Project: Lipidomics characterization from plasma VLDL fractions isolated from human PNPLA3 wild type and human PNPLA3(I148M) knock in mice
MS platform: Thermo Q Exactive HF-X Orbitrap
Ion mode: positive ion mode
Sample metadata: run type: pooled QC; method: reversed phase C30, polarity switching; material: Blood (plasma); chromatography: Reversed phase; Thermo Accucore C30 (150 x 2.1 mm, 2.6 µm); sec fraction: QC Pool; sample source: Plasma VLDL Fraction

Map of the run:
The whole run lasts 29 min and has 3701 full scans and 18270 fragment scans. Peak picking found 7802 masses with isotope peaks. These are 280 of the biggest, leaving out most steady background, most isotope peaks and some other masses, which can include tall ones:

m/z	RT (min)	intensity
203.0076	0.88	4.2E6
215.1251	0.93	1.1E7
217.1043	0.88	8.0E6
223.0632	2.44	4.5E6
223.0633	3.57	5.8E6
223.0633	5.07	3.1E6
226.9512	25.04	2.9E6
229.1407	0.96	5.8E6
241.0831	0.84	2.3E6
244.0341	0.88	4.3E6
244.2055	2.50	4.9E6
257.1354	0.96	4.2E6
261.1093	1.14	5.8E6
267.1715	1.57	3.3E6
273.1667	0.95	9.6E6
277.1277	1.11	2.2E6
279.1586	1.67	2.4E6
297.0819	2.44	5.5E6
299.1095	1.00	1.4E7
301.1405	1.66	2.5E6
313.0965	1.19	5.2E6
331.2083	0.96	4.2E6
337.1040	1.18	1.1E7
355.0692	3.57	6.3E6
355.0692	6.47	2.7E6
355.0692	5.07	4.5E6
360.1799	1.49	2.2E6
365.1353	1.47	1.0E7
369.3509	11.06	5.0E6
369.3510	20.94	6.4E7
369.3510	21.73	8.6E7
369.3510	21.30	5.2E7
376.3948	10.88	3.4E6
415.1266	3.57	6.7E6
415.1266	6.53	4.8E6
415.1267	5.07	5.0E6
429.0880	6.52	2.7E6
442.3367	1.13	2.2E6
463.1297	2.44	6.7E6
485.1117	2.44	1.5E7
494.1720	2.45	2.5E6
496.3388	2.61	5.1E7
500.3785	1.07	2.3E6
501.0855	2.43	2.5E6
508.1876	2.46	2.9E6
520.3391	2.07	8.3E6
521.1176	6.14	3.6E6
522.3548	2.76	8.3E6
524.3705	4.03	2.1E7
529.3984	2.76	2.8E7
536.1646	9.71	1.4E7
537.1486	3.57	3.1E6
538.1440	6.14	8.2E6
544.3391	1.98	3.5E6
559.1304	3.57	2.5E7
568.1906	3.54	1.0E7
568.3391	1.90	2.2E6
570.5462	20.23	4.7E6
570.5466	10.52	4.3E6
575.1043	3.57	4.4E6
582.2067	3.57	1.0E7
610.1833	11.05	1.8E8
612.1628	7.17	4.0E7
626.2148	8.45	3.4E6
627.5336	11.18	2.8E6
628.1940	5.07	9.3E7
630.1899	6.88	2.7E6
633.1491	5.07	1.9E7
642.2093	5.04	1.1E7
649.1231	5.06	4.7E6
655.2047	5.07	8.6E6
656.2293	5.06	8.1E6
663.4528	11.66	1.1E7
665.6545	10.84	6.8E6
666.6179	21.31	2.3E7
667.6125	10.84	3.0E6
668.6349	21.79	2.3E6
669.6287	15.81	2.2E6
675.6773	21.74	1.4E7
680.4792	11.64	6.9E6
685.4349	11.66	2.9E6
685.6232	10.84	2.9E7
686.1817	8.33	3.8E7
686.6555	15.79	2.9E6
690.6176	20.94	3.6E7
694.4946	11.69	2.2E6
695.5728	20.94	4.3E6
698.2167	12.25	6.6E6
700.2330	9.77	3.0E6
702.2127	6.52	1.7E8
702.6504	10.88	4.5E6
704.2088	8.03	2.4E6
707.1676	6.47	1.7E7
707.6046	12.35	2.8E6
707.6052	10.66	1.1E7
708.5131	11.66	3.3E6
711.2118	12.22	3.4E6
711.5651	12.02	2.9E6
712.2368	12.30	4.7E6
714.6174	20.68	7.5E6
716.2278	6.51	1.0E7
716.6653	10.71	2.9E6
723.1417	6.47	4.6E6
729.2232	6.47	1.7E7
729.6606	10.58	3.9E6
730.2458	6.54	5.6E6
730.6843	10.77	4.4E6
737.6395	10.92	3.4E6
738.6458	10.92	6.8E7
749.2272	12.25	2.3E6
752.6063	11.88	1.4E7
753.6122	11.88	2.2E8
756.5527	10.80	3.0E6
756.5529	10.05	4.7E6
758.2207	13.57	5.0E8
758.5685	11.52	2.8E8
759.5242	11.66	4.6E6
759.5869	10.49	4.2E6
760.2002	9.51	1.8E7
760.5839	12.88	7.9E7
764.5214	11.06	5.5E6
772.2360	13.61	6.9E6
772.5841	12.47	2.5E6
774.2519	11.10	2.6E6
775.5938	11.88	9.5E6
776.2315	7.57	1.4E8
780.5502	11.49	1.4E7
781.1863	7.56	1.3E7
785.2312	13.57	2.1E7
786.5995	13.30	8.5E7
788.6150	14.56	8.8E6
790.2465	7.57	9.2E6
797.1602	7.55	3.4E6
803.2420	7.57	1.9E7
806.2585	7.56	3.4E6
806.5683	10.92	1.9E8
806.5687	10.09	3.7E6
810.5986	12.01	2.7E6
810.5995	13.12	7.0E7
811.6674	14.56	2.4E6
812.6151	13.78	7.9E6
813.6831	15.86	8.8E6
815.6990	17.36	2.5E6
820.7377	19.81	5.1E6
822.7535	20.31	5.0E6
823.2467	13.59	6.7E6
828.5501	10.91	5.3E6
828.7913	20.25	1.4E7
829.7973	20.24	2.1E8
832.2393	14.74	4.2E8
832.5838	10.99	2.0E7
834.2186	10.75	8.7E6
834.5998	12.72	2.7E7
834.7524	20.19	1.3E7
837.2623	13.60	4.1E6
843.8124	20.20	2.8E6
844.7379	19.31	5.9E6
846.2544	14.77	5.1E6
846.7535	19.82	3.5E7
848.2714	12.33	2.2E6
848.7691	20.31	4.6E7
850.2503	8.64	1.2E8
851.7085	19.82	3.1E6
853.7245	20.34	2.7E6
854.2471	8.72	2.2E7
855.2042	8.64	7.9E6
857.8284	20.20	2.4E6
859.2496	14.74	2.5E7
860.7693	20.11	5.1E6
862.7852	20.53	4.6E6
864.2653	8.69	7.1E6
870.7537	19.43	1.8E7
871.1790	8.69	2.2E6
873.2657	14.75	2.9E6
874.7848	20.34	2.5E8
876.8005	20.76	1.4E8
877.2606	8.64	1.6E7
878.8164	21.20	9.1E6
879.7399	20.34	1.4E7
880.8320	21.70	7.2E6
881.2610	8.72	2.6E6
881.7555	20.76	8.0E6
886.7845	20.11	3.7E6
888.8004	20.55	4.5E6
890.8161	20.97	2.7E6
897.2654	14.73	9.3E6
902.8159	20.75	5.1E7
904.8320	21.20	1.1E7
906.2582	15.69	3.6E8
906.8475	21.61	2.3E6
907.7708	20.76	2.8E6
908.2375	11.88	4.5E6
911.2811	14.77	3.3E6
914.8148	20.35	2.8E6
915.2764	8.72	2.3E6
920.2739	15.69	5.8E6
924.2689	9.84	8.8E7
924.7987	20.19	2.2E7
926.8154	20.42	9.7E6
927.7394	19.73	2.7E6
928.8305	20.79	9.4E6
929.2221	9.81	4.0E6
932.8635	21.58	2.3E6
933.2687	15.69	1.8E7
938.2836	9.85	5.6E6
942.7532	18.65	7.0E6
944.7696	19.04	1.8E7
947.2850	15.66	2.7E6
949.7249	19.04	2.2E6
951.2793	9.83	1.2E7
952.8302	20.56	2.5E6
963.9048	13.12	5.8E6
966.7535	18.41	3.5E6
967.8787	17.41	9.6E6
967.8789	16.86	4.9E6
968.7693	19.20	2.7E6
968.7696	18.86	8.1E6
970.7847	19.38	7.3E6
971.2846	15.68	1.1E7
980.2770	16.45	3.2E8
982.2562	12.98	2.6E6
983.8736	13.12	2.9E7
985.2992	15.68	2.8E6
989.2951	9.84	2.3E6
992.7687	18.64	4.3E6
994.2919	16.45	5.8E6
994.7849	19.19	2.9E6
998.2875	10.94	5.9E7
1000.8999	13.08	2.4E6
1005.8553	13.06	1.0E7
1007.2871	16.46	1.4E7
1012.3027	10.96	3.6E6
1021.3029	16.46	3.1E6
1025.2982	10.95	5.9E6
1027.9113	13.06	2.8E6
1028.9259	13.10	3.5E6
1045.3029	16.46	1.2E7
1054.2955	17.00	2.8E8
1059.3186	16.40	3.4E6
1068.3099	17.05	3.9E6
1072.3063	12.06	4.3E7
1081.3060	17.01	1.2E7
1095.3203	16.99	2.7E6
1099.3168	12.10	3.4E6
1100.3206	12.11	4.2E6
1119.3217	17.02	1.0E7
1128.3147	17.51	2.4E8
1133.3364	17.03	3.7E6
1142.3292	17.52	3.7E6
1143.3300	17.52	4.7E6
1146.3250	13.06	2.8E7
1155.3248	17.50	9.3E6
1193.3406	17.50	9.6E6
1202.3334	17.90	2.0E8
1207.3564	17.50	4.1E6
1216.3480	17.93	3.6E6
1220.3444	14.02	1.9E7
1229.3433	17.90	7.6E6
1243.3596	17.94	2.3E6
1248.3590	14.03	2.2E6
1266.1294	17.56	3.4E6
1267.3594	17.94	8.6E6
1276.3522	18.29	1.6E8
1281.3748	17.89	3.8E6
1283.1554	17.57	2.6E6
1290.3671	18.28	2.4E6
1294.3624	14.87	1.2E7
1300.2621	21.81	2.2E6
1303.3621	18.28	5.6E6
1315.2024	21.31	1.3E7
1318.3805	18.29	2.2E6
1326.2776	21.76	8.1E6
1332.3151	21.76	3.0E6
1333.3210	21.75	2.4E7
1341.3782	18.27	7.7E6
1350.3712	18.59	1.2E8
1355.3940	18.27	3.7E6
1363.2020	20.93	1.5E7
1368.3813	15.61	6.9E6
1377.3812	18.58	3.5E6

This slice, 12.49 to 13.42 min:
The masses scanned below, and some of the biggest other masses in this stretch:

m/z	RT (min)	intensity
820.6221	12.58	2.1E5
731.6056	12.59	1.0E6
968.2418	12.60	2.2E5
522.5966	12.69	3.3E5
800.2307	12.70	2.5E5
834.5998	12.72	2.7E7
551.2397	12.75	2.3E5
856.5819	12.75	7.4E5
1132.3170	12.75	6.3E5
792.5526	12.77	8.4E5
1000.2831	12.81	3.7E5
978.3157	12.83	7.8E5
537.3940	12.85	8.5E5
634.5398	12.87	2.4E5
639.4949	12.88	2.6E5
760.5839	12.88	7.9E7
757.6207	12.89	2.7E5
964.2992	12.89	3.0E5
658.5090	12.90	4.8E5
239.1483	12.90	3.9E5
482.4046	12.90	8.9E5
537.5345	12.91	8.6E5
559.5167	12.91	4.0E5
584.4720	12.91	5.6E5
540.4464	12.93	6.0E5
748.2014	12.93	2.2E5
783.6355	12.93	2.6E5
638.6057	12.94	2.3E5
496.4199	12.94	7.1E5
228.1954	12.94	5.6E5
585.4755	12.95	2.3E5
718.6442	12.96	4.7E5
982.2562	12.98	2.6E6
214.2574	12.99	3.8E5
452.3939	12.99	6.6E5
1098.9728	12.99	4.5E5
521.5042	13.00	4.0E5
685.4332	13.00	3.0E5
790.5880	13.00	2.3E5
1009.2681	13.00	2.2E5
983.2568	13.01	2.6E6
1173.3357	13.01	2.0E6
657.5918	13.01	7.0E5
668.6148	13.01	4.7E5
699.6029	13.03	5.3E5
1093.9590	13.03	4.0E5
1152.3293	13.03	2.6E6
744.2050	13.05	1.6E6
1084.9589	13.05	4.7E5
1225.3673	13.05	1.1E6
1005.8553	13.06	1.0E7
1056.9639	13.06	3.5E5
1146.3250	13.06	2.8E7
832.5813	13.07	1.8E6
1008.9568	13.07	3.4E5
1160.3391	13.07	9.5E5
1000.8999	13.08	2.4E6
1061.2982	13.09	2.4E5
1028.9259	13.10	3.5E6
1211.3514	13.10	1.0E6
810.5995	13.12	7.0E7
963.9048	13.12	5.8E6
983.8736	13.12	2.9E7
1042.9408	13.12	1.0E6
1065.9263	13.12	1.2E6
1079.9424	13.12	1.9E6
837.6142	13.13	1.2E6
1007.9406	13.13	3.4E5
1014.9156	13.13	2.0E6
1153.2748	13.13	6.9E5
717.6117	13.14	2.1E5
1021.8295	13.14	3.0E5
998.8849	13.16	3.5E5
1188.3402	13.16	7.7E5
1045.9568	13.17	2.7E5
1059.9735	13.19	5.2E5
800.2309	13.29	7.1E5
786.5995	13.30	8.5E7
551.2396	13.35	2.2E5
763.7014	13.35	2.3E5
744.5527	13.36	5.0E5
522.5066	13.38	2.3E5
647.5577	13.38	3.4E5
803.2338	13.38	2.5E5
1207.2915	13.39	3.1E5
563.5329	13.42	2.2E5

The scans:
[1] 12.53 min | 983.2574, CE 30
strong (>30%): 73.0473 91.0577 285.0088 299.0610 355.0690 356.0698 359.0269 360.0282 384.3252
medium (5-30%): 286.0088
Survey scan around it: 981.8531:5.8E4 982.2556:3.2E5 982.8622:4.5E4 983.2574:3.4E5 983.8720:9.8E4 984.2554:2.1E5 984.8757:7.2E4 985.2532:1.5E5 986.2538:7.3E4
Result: Likely siloxane background ion.

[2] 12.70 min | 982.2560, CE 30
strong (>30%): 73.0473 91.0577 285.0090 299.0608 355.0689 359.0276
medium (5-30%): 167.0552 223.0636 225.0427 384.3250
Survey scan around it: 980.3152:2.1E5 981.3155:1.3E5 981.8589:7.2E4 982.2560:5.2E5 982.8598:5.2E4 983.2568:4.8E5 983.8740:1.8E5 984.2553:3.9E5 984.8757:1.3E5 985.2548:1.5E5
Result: Likely siloxane background ion.

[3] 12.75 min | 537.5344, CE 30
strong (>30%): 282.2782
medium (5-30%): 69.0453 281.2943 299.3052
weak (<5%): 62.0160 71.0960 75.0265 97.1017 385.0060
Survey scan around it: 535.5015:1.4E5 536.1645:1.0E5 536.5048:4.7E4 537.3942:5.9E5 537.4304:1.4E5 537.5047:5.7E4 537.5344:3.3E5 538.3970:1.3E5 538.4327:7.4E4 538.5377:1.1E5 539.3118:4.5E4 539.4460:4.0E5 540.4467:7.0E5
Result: Ion formula C34H69N2O2+; adduct and structure open. The spectrum may be mixed.

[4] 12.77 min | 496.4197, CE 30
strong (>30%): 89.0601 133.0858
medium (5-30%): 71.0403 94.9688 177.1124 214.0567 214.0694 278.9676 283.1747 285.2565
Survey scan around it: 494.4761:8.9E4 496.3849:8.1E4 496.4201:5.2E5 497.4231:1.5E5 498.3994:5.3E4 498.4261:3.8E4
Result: Best ion formula, uncertain: C26H58NO7+. This spectrum alone may not be enough to confirm it.
Structure candidates for C26H54O7 [M+NH4]+, most likely first: 3,6,9,12,15,18-Hexaoxadotriacontan-1-ol, CCCCCCCCCCCCCCOCCOCCOCCOCCOCCOCCO, p=27% | something else, p=73%

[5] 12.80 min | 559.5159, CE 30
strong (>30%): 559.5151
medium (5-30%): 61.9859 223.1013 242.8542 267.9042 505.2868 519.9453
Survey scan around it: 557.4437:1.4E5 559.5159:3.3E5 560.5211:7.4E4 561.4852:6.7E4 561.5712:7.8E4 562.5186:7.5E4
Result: Ion formula C34H68N2NaO2+; adduct and structure open. This ion alone may not settle the call.

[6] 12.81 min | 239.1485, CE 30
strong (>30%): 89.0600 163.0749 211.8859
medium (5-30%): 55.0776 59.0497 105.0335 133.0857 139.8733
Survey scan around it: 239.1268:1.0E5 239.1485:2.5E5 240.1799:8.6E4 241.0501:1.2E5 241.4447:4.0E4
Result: C10H23O6+; most likely C10H22O6 as [M+H]+. No structure assigned. Likely class: Organooxygen compounds.

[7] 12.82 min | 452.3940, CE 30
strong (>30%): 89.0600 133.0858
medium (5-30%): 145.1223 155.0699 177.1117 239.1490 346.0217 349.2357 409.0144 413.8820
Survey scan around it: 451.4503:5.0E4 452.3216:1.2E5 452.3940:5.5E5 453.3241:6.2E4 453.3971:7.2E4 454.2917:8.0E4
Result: [M+NH4]+ of C24H50O6; a weak lead is CCCCCCCCCCCCCCOCCOCCOCCOCCOCCO or something close to it. Likely class: Organooxygen compounds.
Structure candidates for C24H50O6 [M+NH4]+, most likely first: CCCCCCCCCCCCCCOCCOCCOCCOCCOCCO, p=42% | something else, p=58%

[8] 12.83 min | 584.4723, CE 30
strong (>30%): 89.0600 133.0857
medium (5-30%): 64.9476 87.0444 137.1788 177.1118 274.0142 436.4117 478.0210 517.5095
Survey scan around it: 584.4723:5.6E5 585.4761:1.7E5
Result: [M+NH4]+ of C30H62O9; a weak lead is CCCCCCCCCCCCCCOCCOCCOCCOCCOCCOCCOCCOCCO or something close to it. Likely class: Organooxygen compounds.
Structure candidates for C30H62O9 [M+NH4]+, most likely first: CCCCCCCCCCCCCCOCCOCCOCCOCCOCCOCCOCCOCCO, p=45% | something else, p=55%

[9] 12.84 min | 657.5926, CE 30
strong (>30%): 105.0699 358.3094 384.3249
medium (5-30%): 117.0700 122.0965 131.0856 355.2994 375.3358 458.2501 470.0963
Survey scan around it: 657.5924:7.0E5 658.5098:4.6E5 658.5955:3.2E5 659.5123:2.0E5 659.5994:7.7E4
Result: Best ion formula, uncertain: C42H77N2O3+.

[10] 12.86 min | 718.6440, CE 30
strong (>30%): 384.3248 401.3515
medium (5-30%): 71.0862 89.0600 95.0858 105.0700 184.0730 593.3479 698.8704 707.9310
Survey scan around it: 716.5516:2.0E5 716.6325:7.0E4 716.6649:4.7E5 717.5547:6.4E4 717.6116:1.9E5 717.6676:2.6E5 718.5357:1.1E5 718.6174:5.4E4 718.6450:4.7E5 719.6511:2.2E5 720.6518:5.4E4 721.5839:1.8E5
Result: Small ions: 105.0700 C8H9+, 95.0858 C7H11+, 89.0600 C4H9O2+. Often a marker: 89.0600 (polyethylene glycol unit); isomers are possible. Ranked ion formulas (unconfirmed): C44H84N3O4+, score 0.09. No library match.

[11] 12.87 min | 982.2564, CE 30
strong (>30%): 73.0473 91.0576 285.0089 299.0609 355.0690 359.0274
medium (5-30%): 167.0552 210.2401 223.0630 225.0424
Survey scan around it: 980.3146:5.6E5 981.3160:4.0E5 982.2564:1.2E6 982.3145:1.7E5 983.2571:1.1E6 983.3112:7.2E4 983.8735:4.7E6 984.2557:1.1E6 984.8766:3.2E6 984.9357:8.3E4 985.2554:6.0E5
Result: Likely siloxane background ion.

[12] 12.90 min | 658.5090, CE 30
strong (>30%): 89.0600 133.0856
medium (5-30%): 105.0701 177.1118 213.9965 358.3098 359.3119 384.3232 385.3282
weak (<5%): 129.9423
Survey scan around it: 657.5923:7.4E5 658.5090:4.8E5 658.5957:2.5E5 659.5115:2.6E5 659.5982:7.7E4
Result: Ion formula C33H72NO11+; adduct and structure open. Likely class: Organooxygen compounds.

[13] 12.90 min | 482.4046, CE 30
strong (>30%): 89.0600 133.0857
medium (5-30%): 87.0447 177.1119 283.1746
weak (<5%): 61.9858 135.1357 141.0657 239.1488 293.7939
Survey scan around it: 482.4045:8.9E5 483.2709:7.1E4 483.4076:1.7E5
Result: C25H56NO7+; most likely C25H52O7 as [M+NH4]+. No structure assigned. Likely class: Organooxygen compounds.
Structure candidates for C25H52O7 [M+NH4]+, most likely first: CCCCCCCCCCCCCOCCOCCOCCOCCOCCOCCO, p=28% | CCCCCCCCCCCC(C)OCCOCCOCCOCCOCCOCCO (in silico), p=6% | something else, p=66%

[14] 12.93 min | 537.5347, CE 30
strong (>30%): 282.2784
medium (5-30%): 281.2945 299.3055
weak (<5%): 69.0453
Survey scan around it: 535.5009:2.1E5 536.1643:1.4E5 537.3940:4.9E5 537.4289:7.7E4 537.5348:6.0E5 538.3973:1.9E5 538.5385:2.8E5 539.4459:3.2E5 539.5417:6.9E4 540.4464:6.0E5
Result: Ion formula C34H69N2O2+; adduct and structure open.

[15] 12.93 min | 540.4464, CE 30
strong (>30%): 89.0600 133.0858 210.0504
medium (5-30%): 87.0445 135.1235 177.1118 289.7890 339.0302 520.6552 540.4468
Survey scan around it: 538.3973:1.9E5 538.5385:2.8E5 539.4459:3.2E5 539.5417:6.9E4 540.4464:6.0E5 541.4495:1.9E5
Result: Best ion formula, uncertain: C28H62NO8+. This spectrum alone may not be enough to confirm it.
Structure candidates for C28H58O8 [M+NH4]+, most likely first: Poly THF n7, OCCCCOCCCCOCCCCOCCCCOCCCCOCCCCOCCCCO, p=14% | something else, p=86%

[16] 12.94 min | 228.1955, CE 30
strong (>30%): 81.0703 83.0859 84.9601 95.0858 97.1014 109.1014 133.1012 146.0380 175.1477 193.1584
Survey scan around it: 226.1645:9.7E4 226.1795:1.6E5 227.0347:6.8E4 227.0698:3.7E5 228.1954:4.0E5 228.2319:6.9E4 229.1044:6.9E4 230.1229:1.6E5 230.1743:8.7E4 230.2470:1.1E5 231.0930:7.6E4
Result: Ion formula C13H26NO2+; adduct and structure open.

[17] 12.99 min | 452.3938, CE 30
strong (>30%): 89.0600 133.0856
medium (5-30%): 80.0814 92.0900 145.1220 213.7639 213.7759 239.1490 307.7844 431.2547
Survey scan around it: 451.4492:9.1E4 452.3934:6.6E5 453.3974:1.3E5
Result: C24H54NO6+; most likely C24H50O6 as [M+NH4]+. No structure assigned. Likely class: Organooxygen compounds.

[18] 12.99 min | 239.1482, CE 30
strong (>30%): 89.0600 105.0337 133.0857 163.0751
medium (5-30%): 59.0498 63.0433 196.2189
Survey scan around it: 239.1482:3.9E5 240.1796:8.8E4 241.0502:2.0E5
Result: Ion formula C10H23O6+; adduct and structure open. May be an in-source fragment.

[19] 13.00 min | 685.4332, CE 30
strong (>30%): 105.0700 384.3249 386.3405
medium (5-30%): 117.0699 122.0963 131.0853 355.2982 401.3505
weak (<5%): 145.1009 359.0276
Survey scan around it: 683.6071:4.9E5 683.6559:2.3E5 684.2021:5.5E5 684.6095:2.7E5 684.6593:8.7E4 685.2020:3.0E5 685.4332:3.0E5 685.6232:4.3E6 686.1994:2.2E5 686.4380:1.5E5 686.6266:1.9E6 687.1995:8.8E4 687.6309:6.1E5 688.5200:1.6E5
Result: Best ion formula, uncertain: C42H63NaO4P+. This ion alone may not settle the call. The spectrum may be mixed.

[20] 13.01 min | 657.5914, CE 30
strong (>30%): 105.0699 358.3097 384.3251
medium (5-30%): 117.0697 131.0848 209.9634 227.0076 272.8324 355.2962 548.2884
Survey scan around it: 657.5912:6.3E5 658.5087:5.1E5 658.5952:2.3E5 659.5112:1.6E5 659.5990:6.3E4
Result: Best ion formula, uncertain: C42H77N2O3+.

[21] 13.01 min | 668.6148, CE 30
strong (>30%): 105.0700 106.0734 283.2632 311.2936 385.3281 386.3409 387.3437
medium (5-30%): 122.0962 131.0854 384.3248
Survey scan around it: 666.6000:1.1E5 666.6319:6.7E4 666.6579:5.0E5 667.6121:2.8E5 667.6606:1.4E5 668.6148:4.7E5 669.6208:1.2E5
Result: Small ions: 131.0854 C10H11+, 122.0962 C8H12N+, 105.0700 C8H9+. Formula: undetermined. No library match.

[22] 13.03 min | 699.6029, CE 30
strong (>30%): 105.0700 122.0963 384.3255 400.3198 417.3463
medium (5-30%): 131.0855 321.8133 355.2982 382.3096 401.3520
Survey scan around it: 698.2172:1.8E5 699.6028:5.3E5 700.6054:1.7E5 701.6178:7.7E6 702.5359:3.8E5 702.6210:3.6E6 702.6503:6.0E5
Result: Best ion formula, uncertain: C44H79N2O4+.
Structure candidates for C44H78N2O4 [M+H]+, most likely first: CCCCCCC(O)CC=CCCCCCCCC(=O)NCc1cccc(CNC(=O)CCCCCCCCCCC(O)CCCCCC)c1 (in silico), p=15% | something else, p=85%

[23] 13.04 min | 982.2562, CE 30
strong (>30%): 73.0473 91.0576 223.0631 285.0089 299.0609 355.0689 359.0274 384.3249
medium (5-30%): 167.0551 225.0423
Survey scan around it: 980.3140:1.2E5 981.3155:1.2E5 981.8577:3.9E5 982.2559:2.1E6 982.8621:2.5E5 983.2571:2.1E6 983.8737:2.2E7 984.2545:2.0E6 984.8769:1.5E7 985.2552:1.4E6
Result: Formula: undetermined. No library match.

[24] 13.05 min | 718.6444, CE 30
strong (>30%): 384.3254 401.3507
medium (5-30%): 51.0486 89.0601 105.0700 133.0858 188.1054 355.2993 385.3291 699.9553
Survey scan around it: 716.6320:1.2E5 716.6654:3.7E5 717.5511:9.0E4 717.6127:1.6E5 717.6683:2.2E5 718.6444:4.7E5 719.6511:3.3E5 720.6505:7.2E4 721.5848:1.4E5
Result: Small ions: 133.0858 C6H13O3+, 105.0700 C8H9+, 89.0601 C4H9O2+. Often a marker: 133.0858 (polyethylene glycol unit), 89.0601 (polyethylene glycol unit); isomers are possible. Formula: undetermined. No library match.

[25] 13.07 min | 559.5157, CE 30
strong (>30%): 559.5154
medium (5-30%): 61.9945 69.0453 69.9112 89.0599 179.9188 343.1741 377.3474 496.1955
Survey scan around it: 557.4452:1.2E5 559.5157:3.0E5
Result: Ion formula C34H68N2NaO2+; adduct and structure open. This ion alone may not settle the call.

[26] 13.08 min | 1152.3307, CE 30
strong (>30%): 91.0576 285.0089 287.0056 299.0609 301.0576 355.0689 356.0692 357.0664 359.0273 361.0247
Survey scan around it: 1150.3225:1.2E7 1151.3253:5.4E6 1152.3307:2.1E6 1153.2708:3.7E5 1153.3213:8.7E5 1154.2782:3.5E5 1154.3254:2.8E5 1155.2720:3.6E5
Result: Formula: undetermined. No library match.

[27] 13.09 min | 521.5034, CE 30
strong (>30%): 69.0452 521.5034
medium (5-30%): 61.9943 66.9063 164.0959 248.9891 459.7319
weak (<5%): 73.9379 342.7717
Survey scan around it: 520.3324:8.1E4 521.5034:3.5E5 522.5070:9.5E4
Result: Small ions: 69.0452 C3H5N2+. Ranked ion formulas (unconfirmed): C33H65N2O2+, score 0.54. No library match.

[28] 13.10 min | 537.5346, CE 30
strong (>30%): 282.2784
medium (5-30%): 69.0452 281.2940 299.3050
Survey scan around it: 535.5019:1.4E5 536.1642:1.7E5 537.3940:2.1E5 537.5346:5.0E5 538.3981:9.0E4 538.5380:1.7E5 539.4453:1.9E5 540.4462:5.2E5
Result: [M+H]+ of C34H68N2O2; probably N-[2-(hexadecanoylamino)ethyl]hexadecanamide, CCCCCCCCCCCCCCCC(=O)NCCNC(=O)CCCCCCCCCCCCCCC or a near isomer. Likely class: Fatty Acyls.

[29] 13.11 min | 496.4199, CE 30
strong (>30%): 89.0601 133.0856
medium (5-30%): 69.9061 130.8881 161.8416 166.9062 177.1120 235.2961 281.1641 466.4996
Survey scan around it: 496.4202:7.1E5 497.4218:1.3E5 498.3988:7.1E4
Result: [M+NH4]+ of C26H54O7; a weak lead is 3,6,9,12,15,18-Hexaoxadotriacontan-1-ol, CCCCCCCCCCCCCCOCCOCCOCCOCCOCCOCCO or something close to it. Likely class: Organooxygen compounds.
Structure candidates for C26H54O7 [M+NH4]+, most likely first: 3,6,9,12,15,18-Hexaoxadotriacontan-1-ol, CCCCCCCCCCCCCCOCCOCCOCCOCCOCCOCCO, p=28% | something else, p=72%

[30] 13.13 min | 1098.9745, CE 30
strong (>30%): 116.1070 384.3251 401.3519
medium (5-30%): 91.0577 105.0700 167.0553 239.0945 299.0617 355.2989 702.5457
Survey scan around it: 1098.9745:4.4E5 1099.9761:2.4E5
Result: Small ions: 116.1070 C6H14NO+, 105.0700 C8H9+. Formula: undetermined. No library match.

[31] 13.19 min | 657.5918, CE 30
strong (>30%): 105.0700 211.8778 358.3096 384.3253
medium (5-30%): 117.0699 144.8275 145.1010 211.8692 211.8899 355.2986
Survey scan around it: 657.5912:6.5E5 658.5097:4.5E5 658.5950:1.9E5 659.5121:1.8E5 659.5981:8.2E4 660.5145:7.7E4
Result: Best ion formula, uncertain: C42H77N2O3+.

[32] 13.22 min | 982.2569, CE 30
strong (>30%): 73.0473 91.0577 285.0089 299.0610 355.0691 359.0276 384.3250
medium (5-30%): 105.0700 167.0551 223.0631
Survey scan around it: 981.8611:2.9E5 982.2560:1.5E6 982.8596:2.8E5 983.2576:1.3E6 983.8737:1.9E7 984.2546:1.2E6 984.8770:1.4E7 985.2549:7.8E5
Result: Likely siloxane background ion.

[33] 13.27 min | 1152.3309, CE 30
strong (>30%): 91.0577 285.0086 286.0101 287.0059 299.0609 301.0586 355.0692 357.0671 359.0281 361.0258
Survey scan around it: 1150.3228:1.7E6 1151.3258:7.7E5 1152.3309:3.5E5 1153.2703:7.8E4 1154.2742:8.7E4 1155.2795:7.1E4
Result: Formula: undetermined. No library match.

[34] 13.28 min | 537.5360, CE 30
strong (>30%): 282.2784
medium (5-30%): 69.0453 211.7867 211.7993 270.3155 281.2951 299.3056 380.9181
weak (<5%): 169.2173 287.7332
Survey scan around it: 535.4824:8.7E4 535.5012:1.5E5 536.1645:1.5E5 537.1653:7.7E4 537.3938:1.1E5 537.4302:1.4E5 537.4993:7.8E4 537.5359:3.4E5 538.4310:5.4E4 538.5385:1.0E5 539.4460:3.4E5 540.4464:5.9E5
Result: Ion formula C34H69N2O2+; adduct and structure open. A better scan would help confirm this. The spectrum may be mixed.

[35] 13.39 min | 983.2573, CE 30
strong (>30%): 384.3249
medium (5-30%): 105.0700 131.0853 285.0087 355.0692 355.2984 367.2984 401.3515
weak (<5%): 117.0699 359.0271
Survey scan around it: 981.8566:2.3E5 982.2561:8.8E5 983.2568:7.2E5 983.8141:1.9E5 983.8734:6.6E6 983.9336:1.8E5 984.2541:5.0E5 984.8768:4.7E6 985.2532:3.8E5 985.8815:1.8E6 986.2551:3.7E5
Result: Small ions: 131.0853 C10H11+, 105.0700 C8H9+. Formula: undetermined. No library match.

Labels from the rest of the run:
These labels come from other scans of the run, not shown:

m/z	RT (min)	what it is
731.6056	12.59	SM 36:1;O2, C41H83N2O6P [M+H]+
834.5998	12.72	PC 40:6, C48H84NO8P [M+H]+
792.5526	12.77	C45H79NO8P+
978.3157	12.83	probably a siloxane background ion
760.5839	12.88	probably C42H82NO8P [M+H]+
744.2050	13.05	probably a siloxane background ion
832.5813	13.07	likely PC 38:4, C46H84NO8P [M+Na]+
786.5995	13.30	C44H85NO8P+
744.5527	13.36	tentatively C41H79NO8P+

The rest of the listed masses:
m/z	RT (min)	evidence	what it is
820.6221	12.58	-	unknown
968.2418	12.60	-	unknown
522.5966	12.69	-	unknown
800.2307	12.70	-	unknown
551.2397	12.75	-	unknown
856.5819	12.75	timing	probably [M+Na]+ of the molecule that gives 834.5998 (PC 40:6)
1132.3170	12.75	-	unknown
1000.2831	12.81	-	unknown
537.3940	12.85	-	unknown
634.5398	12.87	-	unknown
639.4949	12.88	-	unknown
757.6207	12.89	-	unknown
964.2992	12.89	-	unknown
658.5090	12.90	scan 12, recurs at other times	C33H72NO11+ (perhaps background, or a peak's tail)
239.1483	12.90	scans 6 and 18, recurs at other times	probably C10H22O6 [M+H]+ (perhaps background, or a peak's tail)
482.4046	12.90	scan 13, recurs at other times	probably C25H52O7 [M+NH4]+ (perhaps background, or a peak's tail)
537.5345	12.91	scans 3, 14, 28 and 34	likely N-[2-(hexadecanoylamino)ethyl]hexadecanamide or an isomer, C34H68N2O2 [M+H]+, usually a lab contaminant
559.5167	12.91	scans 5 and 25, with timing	probably [M+Na]+ of the molecule that gives 537.5345 (likely N-[2-(hexadecanoylamino)ethyl]hexadecanamide or an isomer), usually a lab contaminant
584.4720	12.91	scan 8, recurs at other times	tentatively CCCCCCCCCCCCCCOCCOCCOCCOCCOCCOCCOCCOCCO or an isomer, C30H62O9 [M+NH4]+, usually a lab contaminant (perhaps background, or a peak's tail)
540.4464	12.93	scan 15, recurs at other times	tentatively C28H62NO8+ (perhaps background, or a peak's tail)
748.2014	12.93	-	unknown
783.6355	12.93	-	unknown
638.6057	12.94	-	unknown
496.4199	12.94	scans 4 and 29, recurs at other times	tentatively 3,6,9,12,15,18-Hexaoxadotriacontan-1-ol or an isomer, C26H54O7 [M+NH4]+, usually a lab contaminant (perhaps background, or a peak's tail)
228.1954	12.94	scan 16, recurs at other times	C13H26NO2+ (perhaps background, or a peak's tail)
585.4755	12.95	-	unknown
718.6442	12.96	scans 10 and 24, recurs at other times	unknown (perhaps background, or a peak's tail)
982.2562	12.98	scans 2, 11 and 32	probably a siloxane background ion
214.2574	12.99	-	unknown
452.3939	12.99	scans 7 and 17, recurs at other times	tentatively CCCCCCCCCCCCCCOCCOCCOCCOCCOCCO or an isomer, C24H50O6 [M+NH4]+, usually a lab contaminant (perhaps background, or a peak's tail)
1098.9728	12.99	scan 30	unknown
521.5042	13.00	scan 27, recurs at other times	unknown (perhaps background, or a peak's tail)
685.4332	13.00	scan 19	tentatively C42H63NaO4P+ (the spectrum may be mixed)
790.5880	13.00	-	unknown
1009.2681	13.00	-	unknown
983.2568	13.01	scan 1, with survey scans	probably an isotope peak of 982.2562
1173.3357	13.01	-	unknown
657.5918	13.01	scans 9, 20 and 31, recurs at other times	tentatively C42H77N2O3+ (perhaps background, or a peak's tail)
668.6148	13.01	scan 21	unknown
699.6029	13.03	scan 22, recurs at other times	tentatively C44H79N2O4+ (perhaps background, or a peak's tail)
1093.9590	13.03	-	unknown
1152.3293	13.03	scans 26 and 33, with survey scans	probably an isotope peak of 1148.3242
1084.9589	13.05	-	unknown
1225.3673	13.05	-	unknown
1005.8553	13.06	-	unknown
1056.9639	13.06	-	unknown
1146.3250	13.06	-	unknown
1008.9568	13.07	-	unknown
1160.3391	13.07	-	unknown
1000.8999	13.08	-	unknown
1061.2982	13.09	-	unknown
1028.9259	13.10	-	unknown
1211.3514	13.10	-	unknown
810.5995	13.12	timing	probably [M+H]+ of the molecule that gives 832.5813 (likely PC 38:4)
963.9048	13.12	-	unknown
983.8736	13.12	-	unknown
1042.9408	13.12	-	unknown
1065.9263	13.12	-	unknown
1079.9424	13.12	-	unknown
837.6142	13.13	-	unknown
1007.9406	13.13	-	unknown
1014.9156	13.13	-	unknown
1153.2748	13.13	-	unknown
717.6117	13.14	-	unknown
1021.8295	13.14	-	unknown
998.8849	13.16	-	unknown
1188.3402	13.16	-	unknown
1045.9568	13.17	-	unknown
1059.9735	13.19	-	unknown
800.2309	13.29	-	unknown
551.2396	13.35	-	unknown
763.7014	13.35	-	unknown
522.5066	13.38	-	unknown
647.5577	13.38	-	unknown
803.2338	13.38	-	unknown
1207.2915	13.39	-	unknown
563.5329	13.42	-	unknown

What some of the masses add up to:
- At 12.72 min, 2 masses probably come from one molecule, PC 40:6 (C48H84NO8P): 834.5998 [M+H]+ and 856.5819 [M+Na]+.
- At 12.91 min, 2 masses probably come from one molecule, likely N-[2-(hexadecanoylamino)ethyl]hexadecanamide or an isomer (C34H68N2O2), usually a lab contaminant: 537.5345 [M+H]+ and 559.5167 [M+Na]+.
- At 13.07 min, 2 masses probably come from one molecule, likely PC 38:4 (C46H84NO8P): 832.5813 [M+Na]+ and 810.5995 [M+H]+.